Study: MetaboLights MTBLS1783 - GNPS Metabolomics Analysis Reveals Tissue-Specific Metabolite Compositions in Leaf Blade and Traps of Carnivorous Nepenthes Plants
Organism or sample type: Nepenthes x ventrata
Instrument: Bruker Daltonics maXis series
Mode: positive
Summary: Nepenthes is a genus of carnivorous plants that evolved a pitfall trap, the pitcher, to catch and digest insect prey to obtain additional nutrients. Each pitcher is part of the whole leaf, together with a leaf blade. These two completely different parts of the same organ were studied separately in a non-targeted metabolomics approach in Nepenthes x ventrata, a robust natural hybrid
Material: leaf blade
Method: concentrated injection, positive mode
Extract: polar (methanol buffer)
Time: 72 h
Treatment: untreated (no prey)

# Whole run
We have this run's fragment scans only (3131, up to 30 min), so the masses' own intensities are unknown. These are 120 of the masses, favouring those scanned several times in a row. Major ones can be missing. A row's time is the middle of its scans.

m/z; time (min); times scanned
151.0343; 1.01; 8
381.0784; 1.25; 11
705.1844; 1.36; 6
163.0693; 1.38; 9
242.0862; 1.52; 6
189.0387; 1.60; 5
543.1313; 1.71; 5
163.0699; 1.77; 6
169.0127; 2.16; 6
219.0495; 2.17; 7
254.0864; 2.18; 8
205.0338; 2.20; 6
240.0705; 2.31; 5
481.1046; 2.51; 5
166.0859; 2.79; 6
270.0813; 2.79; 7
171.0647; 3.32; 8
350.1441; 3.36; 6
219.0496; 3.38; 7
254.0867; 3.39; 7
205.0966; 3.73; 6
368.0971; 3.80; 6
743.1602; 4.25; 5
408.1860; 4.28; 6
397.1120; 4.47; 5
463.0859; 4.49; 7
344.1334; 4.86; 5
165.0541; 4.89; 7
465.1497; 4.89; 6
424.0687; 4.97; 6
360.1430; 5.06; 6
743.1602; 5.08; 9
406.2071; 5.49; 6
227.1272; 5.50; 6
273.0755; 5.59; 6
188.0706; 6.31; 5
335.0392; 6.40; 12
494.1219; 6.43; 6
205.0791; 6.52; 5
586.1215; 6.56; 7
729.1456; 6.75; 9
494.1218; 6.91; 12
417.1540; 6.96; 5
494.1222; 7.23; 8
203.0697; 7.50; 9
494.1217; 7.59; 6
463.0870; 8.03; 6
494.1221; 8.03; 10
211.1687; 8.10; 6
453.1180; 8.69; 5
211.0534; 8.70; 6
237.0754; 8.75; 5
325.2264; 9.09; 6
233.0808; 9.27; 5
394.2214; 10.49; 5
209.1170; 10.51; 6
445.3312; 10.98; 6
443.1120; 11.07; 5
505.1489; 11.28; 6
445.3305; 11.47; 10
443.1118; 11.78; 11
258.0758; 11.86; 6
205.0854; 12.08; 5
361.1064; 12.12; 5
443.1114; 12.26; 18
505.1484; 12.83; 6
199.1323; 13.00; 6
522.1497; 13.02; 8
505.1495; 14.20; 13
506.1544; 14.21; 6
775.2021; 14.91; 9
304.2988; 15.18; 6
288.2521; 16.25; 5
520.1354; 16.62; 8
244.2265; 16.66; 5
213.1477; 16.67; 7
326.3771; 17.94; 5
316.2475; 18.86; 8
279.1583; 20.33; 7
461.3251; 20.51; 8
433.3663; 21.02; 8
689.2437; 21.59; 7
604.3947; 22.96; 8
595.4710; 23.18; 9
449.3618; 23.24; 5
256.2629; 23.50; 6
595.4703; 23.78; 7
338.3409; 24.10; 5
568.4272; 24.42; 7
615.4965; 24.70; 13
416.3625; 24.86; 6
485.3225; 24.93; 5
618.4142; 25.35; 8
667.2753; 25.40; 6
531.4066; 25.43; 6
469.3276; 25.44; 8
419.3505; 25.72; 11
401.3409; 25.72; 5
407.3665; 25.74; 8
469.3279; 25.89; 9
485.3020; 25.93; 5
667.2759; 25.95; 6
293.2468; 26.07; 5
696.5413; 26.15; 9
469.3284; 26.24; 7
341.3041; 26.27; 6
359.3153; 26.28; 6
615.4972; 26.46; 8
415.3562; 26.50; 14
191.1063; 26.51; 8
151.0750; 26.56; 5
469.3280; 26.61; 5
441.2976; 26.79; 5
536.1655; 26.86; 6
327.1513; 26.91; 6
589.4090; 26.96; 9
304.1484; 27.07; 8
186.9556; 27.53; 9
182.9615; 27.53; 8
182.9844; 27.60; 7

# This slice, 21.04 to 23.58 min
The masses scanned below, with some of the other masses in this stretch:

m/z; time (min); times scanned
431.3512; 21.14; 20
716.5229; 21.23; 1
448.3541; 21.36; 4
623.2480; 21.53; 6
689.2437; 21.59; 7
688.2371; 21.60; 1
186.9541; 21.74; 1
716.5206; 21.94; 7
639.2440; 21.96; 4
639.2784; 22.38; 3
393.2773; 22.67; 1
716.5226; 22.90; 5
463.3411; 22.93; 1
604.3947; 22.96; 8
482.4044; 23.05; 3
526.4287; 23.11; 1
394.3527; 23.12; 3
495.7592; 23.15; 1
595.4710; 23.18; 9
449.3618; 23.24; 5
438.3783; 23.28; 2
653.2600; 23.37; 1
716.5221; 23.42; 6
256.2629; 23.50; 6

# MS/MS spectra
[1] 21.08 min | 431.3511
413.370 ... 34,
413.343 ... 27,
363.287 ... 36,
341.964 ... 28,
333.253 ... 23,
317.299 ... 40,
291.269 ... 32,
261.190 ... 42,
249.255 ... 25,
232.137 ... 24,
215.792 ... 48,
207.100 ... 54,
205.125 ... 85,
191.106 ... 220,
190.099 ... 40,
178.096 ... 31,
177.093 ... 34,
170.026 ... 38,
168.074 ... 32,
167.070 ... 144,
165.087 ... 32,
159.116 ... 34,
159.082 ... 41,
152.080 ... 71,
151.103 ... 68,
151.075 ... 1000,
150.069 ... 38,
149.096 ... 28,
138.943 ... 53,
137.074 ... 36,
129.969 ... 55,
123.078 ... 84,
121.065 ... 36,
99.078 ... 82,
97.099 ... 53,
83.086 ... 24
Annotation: The ion is C28H47O3+.
Peak formulas, by exact mass:
151.075 C9H11O2+
167.070 C9H11O3+
191.106 C12H15O2+
207.100 C12H15O3+

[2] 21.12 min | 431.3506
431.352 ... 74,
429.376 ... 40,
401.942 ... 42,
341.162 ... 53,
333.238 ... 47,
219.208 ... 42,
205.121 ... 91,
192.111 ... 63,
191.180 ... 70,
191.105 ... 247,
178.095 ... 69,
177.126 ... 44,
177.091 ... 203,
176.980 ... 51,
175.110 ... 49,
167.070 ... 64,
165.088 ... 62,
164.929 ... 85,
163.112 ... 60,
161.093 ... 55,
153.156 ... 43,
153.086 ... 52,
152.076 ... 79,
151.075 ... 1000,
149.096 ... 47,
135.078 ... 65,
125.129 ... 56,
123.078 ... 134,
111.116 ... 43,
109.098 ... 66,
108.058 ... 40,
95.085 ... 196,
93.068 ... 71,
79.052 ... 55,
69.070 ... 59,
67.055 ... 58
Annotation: The ion is C28H47O3+.
Peak formulas, by exact mass:
69.070 C5H9+
95.085 C7H11+
111.116 C8H15+
149.096 C10H13O+
151.075 C9H11O2+
163.112 C11H15O+
167.070 C9H11O3+
175.110 C12H15O+
177.091 C11H13O2+
177.126 C12H17O+
205.121 C13H17O2+
431.352 C28H47O3+ precursor

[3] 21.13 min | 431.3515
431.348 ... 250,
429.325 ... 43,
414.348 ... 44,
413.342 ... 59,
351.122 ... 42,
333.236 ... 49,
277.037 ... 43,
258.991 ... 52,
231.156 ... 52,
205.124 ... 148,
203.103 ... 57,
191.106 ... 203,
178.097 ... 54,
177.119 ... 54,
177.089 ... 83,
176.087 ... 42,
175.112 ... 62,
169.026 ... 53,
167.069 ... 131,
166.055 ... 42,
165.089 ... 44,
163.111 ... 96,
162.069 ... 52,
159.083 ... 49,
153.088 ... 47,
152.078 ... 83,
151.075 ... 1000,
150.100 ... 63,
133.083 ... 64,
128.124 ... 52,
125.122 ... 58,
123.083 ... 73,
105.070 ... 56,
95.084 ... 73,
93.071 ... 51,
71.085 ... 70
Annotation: The ion is C28H47O3+.
Peak formulas, by exact mass:
71.085 C5H11+
95.084 C7H11+
105.070 C8H9+
151.075 C9H11O2+
163.111 C11H15O+
167.069 C9H11O3+
191.106 C12H15O2+
413.342 C28H45O2+ (H2O lost)
431.348 C28H47O3+ precursor

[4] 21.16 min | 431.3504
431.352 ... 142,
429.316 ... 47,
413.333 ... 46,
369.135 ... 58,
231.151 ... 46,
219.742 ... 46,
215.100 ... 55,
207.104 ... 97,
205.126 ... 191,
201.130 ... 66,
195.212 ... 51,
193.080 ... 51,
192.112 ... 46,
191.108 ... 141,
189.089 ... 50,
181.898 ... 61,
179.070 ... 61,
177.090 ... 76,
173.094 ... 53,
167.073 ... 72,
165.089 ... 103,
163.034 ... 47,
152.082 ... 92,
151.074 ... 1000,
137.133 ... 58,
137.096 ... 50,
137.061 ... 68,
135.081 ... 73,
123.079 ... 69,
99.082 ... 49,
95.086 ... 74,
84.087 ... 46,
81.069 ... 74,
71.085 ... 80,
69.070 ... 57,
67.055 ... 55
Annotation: The ion is C28H47O3+.
Peak formulas, by exact mass:
69.070 C5H9+
71.085 C5H11+
81.069 C6H9+
95.086 C7H11+
123.079 C8H11O+
135.081 C9H11O+
137.096 C9H13O+
151.074 C9H11O2+
165.089 C10H13O2+
177.090 C11H13O2+
179.070 C10H11O3+
431.352 C28H47O3+ precursor

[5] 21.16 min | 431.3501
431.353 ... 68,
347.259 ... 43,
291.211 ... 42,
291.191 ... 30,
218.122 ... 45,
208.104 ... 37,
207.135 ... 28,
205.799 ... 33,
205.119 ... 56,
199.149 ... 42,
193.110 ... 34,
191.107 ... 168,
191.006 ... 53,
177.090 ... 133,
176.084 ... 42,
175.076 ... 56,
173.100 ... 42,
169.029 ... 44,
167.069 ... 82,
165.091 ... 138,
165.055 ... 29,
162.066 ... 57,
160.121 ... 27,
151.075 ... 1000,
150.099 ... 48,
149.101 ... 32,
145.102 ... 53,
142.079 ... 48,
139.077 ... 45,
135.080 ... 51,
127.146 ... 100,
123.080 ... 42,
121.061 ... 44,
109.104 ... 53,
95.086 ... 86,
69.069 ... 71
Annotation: The ion is C28H47O3+.
Peak formulas, by exact mass:
95.086 C7H11+
123.080 C8H11O+
135.080 C9H11O+
151.075 C9H11O2+
165.091 C10H13O2+
167.069 C9H11O3+
177.090 C11H13O2+
191.107 C12H15O2+
431.353 C28H47O3+ precursor

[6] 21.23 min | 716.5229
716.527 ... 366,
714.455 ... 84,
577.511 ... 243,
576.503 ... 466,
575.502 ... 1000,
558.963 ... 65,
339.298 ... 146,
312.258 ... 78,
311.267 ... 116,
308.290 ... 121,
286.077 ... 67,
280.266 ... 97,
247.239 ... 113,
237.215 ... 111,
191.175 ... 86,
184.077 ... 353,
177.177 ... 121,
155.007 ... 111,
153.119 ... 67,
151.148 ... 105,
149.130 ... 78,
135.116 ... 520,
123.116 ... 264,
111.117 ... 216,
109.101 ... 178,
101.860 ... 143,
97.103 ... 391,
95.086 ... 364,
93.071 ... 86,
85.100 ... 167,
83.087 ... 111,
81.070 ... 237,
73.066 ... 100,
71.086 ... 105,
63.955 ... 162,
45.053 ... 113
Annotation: The ion is C39H75NO8P+. Likely class: Glycerophospholipids.
Peak formulas, by exact mass:
81.070 C6H9+
85.100 C6H13+
93.071 C7H9+
95.086 C7H11+
109.101 C8H13+
111.117 C8H15+
123.116 C9H15+
135.116 C10H15+
151.148 C11H19+
575.502 C37H67O4+ (C2H8NO4P lost)
716.527 C39H75NO8P+ precursor

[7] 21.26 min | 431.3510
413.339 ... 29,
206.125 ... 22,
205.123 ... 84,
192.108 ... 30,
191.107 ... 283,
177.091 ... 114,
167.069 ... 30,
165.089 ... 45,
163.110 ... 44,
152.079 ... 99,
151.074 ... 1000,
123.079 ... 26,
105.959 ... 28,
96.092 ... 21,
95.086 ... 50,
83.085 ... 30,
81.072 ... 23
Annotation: The ion is C28H47O3+. Likely class: Prenol lipids.
Peak formulas, by exact mass:
151.074 C9H11O2+
177.091 C11H13O2+
191.107 C12H15O2+

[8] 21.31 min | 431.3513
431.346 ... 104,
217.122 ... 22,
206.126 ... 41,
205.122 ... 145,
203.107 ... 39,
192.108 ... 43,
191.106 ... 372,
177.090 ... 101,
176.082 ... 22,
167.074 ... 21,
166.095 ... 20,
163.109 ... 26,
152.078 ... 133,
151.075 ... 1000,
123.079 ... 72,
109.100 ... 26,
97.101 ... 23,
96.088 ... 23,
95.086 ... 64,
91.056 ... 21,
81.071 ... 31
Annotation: Ion formula probably C28H47O3+. Likely class: Prenol lipids.
Peak formulas, by exact mass:
95.086 C7H11+
123.079 C8H11O+
151.075 C9H11O2+
177.090 C11H13O2+
191.106 C12H15O2+
205.122 C13H17O2+
431.346 C28H47O3+ precursor

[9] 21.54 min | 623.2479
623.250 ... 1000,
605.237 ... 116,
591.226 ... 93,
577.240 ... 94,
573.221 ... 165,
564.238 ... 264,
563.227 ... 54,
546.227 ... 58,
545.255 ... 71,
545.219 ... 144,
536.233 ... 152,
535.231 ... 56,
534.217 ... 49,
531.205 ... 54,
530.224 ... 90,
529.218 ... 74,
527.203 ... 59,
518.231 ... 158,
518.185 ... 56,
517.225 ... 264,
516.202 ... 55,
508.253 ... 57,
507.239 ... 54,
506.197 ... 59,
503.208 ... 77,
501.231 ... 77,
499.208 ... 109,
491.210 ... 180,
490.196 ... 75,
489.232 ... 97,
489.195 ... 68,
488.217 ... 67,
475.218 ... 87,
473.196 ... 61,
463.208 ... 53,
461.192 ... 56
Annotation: The ion is C35H35N4O7+. Likely class: Tetrapyrroles and derivatives.
Chance of each structure for C35H34N4O7 [M+H]+:
CCC1=C(C)c2cc3nc(cc4[nH]c(c5c6[nH]c(cc1n2)c(C)c6C(=O)OC5=O)C(CCC(=O)OC)C4C)C(C)=C3C=CC(=O)O 0.13
other 0.87
Peak formulas, by exact mass:
461.192 C28H29O6+ (C7H6N4O lost)
463.208 C28H31O6+ (C7H4N4O lost)
488.217 C28H30N3O5+ (C7H5NO2 lost)
490.196 C27H28N3O6+ (C8H7NO lost)
491.210 C32H29NO4+•
499.208 C31H31O6+ (C4H4N4O lost)
503.208 C31H27N4O3+ (C4H8O4 lost)
506.197 C32H28NO5+ (C3H7N3O2 lost)
516.202 C30H30NO7+ (C5H5N3 lost)
517.225 C34H31NO4+•
518.231 C34H32NO4+ (CH3N3O3 lost)
527.203 C32H31O7+ (C3H4N4 lost)
529.218 C32H33O7+ (C3H2N4 lost)
530.224 C30H32N3O6+ (C5H3NO lost)
535.231 C32H31N4O4+ (C3H4O3 lost)
545.219 C33H29N4O4+ (C2H6O3 lost)
545.255 C34H33N4O3+ (CH2O4 lost)
563.227 C33H31N4O5+ (C2H4O2 lost)
577.240 C34H33N4O5+ (CH2O2 lost)
605.237 C35H33N4O6+ (H2O lost)
623.250 C35H35N4O7+ precursor

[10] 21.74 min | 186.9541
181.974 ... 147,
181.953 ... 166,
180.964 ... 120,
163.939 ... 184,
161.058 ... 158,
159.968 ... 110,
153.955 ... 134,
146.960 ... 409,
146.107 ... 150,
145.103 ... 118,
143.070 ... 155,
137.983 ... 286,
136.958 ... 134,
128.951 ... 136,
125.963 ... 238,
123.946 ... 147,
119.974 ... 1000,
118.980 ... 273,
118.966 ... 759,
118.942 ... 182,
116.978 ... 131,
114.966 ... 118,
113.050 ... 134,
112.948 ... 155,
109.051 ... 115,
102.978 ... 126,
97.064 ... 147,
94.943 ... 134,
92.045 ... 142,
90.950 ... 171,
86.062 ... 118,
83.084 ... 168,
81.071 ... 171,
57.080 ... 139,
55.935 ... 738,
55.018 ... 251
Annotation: Likely inorganic or metal-containing ion.

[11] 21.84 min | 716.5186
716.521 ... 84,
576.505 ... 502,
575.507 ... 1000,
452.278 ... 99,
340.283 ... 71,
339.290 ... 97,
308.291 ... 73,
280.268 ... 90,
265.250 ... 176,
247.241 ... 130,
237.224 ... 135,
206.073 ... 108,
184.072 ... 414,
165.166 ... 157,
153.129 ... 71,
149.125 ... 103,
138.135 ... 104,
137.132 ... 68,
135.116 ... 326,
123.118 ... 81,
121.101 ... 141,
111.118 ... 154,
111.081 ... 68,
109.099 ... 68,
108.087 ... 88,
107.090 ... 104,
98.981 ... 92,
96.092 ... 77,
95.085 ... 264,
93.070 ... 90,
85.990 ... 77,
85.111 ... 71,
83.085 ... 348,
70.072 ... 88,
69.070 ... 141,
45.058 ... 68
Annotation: The ion is C39H75NO8P+.

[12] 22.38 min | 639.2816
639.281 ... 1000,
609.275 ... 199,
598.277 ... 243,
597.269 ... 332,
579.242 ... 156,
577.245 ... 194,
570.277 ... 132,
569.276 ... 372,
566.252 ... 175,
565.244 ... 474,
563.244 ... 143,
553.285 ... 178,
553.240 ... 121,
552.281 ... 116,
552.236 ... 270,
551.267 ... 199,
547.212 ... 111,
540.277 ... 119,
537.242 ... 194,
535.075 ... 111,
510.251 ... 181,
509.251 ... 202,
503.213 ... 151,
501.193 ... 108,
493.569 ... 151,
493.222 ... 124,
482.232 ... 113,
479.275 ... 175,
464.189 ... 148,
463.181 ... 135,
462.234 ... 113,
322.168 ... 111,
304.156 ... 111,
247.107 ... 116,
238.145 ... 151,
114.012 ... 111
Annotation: Mass differences fit C2H2O to 597.269, C6H10O4 to 493.222. Formula: undetermined. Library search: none.

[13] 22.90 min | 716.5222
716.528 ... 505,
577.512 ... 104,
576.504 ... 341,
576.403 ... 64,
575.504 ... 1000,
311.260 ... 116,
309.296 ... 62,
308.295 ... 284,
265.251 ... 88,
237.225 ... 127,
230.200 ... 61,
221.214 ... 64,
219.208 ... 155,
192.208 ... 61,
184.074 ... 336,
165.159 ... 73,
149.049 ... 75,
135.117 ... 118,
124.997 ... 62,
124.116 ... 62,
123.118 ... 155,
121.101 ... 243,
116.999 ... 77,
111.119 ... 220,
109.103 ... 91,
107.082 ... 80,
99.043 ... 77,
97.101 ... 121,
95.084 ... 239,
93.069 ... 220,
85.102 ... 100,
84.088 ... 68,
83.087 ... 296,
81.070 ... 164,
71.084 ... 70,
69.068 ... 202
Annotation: Mass differences fit C2H8NO4P to 575.504. Low-mass fragments fit 135.117 C10H15+, 121.101 C9H13+, 97.101 C7H13+, 85.102 C6H13+, 81.070 C6H9+. Candidate ion formulas, none certain: C39H75NO8P+, score 0.35. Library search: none.

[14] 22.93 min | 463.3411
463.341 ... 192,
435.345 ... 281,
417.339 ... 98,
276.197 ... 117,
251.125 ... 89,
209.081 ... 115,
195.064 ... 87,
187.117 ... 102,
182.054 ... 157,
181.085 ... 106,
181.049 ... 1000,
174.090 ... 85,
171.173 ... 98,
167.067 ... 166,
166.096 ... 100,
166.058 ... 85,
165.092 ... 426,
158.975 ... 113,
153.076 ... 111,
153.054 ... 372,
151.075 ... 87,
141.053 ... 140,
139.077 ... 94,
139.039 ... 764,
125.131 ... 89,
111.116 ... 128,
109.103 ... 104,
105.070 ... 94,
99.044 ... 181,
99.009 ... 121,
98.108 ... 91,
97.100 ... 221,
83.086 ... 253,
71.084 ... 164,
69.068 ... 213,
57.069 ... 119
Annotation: The ion is C28H47O5+.
Peak formulas, by exact mass:
57.069 C4H9+
97.100 C7H13+
99.044 C5H7O2+
105.070 C8H9+
111.116 C8H15+
125.131 C9H17+
139.039 C7H7O3+
141.053 C7H9O3+
151.075 C9H11O2+
153.054 C8H9O3+
153.076 C5H13O5+
171.173 C11H23O+
181.049 C9H9O4+
181.085 C10H13O3+
195.064 C10H11O4+
209.081 C11H13O4+
251.125 C14H19O4+
435.345 C27H47O4+ (CO lost)
463.341 C28H47O5+ precursor

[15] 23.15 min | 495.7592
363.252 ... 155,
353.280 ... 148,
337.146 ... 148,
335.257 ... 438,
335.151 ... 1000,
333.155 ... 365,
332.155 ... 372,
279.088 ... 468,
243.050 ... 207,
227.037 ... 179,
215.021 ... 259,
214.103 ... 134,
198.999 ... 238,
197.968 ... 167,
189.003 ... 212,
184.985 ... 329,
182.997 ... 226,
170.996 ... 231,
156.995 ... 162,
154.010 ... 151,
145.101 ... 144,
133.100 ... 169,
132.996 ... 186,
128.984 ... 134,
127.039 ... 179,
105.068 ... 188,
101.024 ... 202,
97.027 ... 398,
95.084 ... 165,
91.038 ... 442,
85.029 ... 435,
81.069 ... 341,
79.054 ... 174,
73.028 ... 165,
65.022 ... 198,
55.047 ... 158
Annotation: Low-mass fragments fit 145.101 C11H13+, 127.039 C6H7O3+, 101.024 C4H5O3+, 91.038 C3H7O3+, 85.029 C4H5O2+, 81.069 C6H9+, 79.054 C6H7+, 73.028 C3H5O2+. Formula: undetermined. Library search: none.

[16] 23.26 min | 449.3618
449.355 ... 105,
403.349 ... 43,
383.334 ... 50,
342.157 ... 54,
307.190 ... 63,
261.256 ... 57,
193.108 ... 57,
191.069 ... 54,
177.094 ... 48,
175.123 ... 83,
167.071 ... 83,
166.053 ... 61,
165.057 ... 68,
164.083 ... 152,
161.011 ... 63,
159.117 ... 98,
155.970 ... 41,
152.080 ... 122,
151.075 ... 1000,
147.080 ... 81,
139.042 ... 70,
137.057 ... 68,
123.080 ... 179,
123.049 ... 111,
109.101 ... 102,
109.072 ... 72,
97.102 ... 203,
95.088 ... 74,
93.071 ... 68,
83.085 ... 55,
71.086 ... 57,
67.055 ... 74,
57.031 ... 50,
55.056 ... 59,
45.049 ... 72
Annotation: Ion formula probably C28H49O4+.
Peak formulas, by exact mass:
67.055 C5H7+
83.085 C6H11+
109.101 C8H13+
123.080 C8H11O+
147.080 C10H11O+
151.075 C9H11O2+
159.117 C12H15+
164.083 C10H12O2+•
191.069 C11H11O3+
261.256 C19H33+ (C9H16O4 lost)
307.190 C18H27O4+ (C10H22 lost)

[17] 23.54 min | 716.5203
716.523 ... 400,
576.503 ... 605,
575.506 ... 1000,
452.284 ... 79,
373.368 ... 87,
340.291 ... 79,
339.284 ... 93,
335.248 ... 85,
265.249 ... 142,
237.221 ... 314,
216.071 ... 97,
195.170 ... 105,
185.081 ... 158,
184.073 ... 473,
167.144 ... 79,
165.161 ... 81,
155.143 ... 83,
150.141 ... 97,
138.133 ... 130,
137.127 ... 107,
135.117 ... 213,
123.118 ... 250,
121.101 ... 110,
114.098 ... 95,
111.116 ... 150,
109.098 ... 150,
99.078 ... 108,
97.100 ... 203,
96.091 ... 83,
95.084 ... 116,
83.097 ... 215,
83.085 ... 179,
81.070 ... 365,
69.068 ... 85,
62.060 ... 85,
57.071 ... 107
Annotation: The ion is C39H75NO8P+.
Peak formulas, by exact mass:
62.060 C2H8NO+
81.070 C6H9+
83.085 C6H11+
95.084 C7H11+
97.100 C7H13+
111.116 C8H15+
121.101 C9H13+
135.117 C10H15+
155.143 C10H19O+
184.073 C5H15NO4P+
185.081 C9H13O4+
237.221 C16H29O+
373.368 C23H49O3+
716.523 C39H75NO8P+ precursor

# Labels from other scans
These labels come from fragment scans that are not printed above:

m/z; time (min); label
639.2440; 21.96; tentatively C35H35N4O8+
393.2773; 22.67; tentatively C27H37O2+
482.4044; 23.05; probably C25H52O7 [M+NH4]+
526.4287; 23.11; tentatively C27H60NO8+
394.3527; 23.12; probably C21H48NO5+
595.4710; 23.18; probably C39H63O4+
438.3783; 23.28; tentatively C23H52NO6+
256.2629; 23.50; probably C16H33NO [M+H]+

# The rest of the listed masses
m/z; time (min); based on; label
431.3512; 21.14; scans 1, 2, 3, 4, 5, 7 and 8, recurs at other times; C28H47O3+ (perhaps background, or a peak's tail)
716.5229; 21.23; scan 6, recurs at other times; C39H75NO8P+ (perhaps background, or a peak's tail)
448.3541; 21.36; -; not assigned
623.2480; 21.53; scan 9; C35H35N4O7+
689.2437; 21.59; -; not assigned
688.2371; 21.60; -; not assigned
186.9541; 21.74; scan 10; probably an inorganic or metal-containing ion
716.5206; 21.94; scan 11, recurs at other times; probably C39H75NO8P+ (perhaps background, or a peak's tail)
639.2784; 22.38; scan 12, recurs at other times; not assigned (perhaps background, or a peak's tail)
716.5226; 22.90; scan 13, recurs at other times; not assigned (perhaps background, or a peak's tail)
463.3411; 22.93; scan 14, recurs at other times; C28H47O5+ (perhaps background, or a peak's tail)
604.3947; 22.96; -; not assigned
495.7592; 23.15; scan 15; not assigned
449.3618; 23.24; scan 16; tentatively C28H49O4+
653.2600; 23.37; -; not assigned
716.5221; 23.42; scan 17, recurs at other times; C39H75NO8P+ (perhaps background, or a peak's tail)